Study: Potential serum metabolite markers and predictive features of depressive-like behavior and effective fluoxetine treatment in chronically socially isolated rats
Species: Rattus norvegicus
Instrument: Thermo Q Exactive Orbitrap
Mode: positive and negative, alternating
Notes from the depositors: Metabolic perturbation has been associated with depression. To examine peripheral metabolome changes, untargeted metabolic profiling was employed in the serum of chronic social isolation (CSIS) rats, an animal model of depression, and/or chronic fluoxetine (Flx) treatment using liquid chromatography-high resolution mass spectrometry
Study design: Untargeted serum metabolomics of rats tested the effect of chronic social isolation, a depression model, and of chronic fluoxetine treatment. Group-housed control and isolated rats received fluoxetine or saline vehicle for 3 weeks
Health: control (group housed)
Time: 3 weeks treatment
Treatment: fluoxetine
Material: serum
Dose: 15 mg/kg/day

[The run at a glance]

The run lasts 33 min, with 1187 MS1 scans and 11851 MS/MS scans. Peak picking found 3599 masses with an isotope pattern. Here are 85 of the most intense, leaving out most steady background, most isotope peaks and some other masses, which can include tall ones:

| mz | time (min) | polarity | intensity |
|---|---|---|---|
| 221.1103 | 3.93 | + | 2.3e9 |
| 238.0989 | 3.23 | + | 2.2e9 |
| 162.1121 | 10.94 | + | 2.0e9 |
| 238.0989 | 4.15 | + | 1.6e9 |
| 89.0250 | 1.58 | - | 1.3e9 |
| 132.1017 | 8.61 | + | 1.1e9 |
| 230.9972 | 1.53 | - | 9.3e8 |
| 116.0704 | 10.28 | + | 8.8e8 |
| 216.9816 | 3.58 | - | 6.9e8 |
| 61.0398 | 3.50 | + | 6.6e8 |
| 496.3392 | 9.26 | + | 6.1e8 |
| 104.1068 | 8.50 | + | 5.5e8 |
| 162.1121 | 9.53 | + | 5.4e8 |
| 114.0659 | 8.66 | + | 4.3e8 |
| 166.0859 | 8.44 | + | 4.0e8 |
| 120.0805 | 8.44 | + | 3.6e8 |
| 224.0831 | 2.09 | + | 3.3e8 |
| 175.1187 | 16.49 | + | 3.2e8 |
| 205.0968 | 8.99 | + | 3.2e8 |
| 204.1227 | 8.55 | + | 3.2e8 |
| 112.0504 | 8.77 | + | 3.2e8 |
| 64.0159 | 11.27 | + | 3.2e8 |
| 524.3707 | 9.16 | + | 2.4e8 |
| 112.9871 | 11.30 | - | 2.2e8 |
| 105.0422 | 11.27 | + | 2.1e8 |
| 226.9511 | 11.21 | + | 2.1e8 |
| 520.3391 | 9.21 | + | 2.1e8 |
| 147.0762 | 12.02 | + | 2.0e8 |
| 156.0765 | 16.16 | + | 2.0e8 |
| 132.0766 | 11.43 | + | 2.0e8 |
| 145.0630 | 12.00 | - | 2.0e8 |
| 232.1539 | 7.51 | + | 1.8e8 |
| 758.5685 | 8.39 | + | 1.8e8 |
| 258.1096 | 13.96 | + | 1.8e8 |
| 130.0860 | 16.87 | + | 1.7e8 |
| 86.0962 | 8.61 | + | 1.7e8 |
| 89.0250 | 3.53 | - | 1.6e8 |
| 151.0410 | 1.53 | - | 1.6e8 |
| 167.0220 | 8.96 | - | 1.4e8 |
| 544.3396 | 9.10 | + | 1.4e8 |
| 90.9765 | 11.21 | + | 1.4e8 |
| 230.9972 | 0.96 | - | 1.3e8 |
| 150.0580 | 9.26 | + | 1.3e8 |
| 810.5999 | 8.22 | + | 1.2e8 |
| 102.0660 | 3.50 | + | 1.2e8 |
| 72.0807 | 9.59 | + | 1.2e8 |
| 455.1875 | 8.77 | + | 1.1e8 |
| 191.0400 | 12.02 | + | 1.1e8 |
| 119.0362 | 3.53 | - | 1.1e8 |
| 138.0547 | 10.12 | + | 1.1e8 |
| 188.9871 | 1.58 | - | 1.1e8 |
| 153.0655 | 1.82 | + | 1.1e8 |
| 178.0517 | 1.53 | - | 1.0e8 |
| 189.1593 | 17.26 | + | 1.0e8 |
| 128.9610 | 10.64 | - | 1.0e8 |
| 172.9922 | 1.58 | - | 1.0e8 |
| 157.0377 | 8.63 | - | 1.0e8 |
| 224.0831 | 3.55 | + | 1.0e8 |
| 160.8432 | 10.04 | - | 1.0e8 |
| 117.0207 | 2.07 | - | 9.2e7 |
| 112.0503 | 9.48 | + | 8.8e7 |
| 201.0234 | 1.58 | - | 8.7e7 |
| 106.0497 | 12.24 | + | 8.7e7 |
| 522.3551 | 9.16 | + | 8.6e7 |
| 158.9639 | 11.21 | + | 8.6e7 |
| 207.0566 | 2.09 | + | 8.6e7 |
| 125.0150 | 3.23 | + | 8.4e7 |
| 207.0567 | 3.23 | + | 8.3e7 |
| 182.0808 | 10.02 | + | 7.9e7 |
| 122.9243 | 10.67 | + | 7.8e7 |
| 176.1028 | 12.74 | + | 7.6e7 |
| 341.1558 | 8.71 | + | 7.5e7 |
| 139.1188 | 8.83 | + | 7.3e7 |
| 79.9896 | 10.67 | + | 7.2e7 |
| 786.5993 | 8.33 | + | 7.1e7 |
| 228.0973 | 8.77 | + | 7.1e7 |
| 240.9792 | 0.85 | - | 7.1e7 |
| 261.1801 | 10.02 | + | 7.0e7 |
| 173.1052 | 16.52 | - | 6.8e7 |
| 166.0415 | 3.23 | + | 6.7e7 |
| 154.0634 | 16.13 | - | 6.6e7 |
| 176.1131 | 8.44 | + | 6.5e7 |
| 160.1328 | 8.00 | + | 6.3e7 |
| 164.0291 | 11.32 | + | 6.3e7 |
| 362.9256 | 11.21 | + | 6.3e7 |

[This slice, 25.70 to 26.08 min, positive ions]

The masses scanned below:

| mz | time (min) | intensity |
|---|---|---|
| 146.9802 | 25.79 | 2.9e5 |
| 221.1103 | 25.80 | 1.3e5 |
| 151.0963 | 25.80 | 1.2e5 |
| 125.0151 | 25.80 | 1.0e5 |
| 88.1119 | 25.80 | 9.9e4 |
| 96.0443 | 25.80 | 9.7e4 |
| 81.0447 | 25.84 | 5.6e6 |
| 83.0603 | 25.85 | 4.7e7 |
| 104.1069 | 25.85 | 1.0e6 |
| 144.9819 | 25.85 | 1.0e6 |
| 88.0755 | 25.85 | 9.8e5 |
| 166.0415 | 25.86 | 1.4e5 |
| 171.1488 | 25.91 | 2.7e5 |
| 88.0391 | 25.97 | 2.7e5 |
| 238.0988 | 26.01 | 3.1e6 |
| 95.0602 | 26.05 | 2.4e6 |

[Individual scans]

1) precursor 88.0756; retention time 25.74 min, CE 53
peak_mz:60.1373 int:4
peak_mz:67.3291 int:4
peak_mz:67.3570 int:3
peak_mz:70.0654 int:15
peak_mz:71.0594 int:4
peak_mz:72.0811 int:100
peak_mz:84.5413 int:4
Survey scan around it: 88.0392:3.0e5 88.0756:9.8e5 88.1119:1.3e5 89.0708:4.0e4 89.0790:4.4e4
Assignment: Ion C4H10NO+, likely [M+H]+ of C4H9NO; structure open.

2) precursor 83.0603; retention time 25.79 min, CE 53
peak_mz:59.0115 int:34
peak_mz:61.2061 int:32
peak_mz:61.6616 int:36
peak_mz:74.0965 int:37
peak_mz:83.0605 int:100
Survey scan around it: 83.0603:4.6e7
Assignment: Best ion formula, uncertain: C4H7N2+. This scan alone may not settle the call. Some main peaks are unassigned, so the spectrum may be mixed.

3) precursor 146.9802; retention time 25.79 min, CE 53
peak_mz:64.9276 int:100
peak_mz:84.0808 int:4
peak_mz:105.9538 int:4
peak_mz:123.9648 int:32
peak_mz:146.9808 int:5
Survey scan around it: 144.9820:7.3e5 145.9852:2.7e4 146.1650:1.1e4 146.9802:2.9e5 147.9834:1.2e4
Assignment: Reads as inorganic or metal-containing ion.

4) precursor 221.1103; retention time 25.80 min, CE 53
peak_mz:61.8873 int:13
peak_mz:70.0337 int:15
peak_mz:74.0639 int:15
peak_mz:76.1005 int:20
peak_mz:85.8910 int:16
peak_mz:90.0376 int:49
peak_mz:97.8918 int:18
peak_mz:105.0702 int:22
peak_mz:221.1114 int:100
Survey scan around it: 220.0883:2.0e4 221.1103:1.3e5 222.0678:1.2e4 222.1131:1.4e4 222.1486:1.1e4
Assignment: Tentatively Xylazine, Cc1cccc(C)c1NC1=NCCCS1 (C12H16N2S, [M+H]+).

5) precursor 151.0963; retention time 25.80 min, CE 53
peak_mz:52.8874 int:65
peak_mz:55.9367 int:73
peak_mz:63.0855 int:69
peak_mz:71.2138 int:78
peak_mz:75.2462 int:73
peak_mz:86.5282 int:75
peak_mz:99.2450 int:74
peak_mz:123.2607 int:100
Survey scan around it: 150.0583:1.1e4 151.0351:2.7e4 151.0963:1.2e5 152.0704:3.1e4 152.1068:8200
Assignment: Best ion formula, uncertain: C6H15O4+. This scan alone may not settle the call. Some main peaks are unassigned, so the spectrum may be mixed.

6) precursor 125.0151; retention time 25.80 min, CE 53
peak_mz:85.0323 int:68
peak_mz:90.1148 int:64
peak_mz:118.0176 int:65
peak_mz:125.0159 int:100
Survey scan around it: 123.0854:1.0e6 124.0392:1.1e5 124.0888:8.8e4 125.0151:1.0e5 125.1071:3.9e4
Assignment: Composition C7H6Cl+; not identified further. Possibly formed in the source.

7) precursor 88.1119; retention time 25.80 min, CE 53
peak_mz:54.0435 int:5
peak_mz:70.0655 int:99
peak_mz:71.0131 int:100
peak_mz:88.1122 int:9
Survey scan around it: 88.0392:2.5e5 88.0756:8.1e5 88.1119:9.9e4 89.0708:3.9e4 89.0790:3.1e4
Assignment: Composition C5H14N+; not identified further. The spectrum may be mixed.

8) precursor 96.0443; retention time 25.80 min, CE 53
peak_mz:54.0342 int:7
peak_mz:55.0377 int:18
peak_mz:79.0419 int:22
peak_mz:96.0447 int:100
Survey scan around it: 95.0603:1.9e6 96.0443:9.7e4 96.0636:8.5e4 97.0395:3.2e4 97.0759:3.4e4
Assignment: Ion C5H6NO+, likely [M+H]+ of C5H5NO; structure open.
Possible structures for C5H5NO [M+H]+ (probability):
  Pyridine-N-oxide, [O-][n+]1ccccc1: 0.46
  N-cyclopenta-2,4-dien-1-ylidenehydroxylamine, ON=C1C=CC=C1: 0.21
  none of these: 0.33
Fragment ions:
  54.0342 = C3H4N+ (C2H2O lost)
  79.0419 = C5H5N+•
  96.0447 = C5H6NO+ (precursor)

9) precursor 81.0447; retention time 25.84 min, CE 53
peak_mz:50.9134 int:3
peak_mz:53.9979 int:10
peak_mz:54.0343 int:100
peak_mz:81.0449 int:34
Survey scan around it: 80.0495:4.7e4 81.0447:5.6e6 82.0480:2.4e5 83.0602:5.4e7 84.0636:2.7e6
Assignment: Ion C4H5N2+, likely [M+H]+ of C4H4N2; structure open.
Possible structures for C4H4N2 [M+H]+ (probability):
  Pyrimidine, c1cncnc1: 0.23
  Pyridazine, c1ccnnc1: 0.15
  Pyrazine, c1cnccn1: 0.06
  cyclobut-3-ene-1,2-diimine, N=c1ccc1=N: 0.05
  none of these: 0.51
Fragment ions:
  54.0343 = C3H4N+ (HCN lost)
  81.0449 = C4H5N2+ (precursor)

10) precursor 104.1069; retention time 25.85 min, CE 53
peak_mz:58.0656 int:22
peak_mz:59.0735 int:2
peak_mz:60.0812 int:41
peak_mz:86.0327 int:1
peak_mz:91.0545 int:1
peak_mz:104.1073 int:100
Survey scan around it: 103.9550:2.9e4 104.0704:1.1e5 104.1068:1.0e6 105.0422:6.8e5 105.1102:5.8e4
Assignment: Tentatively Choline, C[N+](C)(C)CCO (C5H14NO, [M]+). Class: Organonitrogen compounds.
Possible structures for C5H14NO [M]+ (probability):
  Choline, C[N+](C)(C)CCO: 0.67
  none of these: 0.33
Fragment ions:
  58.0656 = C3H8N+ (C2H6O lost)
  60.0812 = C3H10N+ (C2H4O lost)
  104.1073 = C5H14NO+ (precursor)

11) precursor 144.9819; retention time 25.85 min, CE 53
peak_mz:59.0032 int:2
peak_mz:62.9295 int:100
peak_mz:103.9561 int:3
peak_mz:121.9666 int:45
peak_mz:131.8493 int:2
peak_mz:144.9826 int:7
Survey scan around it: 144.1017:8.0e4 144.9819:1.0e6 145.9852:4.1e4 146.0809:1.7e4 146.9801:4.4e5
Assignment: Reads as inorganic or metal-containing ion.

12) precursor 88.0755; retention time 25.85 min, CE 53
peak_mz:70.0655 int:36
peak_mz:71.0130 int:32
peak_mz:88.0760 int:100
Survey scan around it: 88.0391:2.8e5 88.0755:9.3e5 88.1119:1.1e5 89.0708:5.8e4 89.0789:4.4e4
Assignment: Ion C4H10NO+, likely [M+H]+ of C4H9NO; structure open.
Possible structures for C4H9NO [M+H]+ (probability):
  2-(1-Aziridinyl)ethanol, OCCN1CC1: 0.17
  pyrrolidin-3-ol, OC1CCNC1: 0.06
  Morpholine, C1COCCN1: 0.06
  3-aminobutan-2-one, CC(=O)C(C)N: 0.04
  none of these: 0.67
Fragment ions:
  70.0655 = C4H8N+ (H2O lost)
  88.0760 = C4H10NO+ (precursor)

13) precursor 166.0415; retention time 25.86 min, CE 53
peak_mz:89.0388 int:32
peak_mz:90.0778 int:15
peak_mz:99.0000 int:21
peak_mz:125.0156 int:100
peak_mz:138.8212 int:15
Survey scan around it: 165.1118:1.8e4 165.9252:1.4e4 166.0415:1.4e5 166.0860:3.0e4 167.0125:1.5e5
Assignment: Best ion formula, uncertain: C9H9ClN+.
Fragment ions:
  89.0388 = C7H5+ (C2H4ClN lost)
  99.0000 = C5H4Cl+ (C4H5N lost)
  125.0156 = C7H6Cl+ (C2H3N lost)

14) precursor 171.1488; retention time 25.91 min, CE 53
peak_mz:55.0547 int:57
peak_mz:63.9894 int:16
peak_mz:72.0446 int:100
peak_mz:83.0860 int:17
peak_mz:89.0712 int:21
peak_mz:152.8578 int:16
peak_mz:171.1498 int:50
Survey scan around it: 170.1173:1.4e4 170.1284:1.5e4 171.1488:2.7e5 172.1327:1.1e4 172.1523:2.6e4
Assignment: Ion C9H19N2O+, likely [M+H]+ of C9H18N2O; structure open.
Possible structures for C9H18N2O [M+H]+ (probability):
  3-Cyclohexyl-1,1-dimethylurea, CN(C)C(=O)NC1CCCCC1: 0.39
  none of these: 0.61
Fragment ions:
  55.0547 = C4H7+
  72.0446 = C3H6NO+ (C6H13N lost)
  83.0860 = C6H11+ (C3H8N2O lost)
  89.0712 = C3H9N2O+ (C6H10 lost)
  171.1498 = C9H19N2O+ (precursor)

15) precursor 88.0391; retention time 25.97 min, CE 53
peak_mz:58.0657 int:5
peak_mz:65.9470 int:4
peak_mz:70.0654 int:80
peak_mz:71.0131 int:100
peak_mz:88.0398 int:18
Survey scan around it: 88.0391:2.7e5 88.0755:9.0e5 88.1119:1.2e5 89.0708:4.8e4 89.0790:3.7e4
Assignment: Composition C3H6NO2+; not identified further.
Fragment ions:
  71.0131 = C3H3O2+ (NH3 lost)
  88.0398 = C3H6NO2+ (precursor)

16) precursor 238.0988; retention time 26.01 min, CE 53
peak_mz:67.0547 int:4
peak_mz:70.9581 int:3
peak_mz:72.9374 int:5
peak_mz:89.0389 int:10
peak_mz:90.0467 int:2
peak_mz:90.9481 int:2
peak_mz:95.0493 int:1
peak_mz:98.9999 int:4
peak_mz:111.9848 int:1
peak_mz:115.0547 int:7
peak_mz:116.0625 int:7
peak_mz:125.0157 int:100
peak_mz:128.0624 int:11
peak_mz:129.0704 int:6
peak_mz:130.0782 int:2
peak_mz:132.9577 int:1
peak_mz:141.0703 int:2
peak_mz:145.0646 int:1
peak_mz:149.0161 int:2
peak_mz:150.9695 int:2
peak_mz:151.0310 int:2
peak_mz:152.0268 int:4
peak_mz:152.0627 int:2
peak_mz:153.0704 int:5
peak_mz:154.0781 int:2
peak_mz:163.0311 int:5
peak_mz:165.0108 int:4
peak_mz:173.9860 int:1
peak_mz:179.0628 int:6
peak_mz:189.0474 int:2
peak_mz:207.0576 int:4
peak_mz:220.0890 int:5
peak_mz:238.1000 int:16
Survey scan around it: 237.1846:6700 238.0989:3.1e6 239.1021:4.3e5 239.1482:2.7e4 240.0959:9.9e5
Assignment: Ketamine, C13H16ClNO, [M+H]+, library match (level 2). SMILES CNC1(c2ccccc2Cl)CCCCC1=O. Class: Benzenoids > Benzene and substituted derivatives.
Fragment ions:
  67.0547 = C5H7+
  89.0389 = C7H5+
  98.9999 = C5H4Cl+
  115.0547 = C9H7+
  125.0157 = C7H6Cl+ chlorobenzyl
  128.0624 = C10H8+•
  129.0704 = C10H9+
  141.0703 = C11H9+
  149.0161 = C9H6Cl+ (C4H11NO lost)
  151.0310 = C9H8Cl+ (C4H9NO lost)
  152.0268 = C8H7ClN+ (C5H10O lost)
  163.0311 = C10H8Cl+ (C3H9NO lost)
  165.0108 = C9H6ClO+ (C4H11N lost)
  238.1000 = C13H17ClNO+ (precursor)

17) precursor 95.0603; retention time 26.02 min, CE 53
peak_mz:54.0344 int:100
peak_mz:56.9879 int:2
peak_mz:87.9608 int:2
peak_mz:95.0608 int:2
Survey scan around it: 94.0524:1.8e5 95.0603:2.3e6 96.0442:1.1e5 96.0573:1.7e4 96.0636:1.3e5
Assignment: Composition C5H7N2+; not identified further.
Fragment ions:
  54.0344 = C3H4N+ (C2H3N lost)
  95.0608 = C5H7N2+ (precursor)

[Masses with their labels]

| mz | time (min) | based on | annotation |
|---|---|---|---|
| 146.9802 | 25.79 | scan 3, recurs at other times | probably an inorganic or metal-containing ion (perhaps background, or a peak's tail) |
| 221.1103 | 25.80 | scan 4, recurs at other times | tentatively Xylazine, C12H16N2S [M+H]+ (perhaps background, or a peak's tail) |
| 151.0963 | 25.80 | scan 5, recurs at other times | tentatively C6H15O4+ (the spectrum may be mixed) (perhaps background, or a peak's tail) |
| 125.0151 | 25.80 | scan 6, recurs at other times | probably C7H6Cl+ (perhaps background, or a peak's tail) |
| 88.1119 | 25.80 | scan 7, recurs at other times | probably C5H14N+ (the spectrum may be mixed) (perhaps background, or a peak's tail) |
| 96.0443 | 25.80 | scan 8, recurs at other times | probably C5H5NO [M+H]+ (perhaps background, or a peak's tail) |
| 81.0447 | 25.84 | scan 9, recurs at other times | probably C4H4N2 [M+H]+ (perhaps background, or a peak's tail) |
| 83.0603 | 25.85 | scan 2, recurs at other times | tentatively C4H7N2+ (the spectrum may be mixed) (perhaps background, or a peak's tail) |
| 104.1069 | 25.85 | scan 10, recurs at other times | tentatively Choline, C5H14NO [M]+ (perhaps background, or a peak's tail) |
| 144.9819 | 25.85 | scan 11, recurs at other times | probably an inorganic or metal-containing ion (perhaps background, or a peak's tail) |
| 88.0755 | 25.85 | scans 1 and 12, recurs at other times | probably C4H9NO [M+H]+ (perhaps background, or a peak's tail) |
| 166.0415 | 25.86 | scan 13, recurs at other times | tentatively C9H9ClN+ (perhaps background, or a peak's tail) |
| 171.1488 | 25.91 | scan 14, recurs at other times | probably C9H18N2O [M+H]+ (perhaps background, or a peak's tail) |
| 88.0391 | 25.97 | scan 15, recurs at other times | C3H6NO2+ (perhaps background, or a peak's tail) |
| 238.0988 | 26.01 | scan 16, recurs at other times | putatively Ketamine, C13H16ClNO [M+H]+ (perhaps background, or a peak's tail) |
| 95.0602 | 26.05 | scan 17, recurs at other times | C5H7N2+ (perhaps background, or a peak's tail) |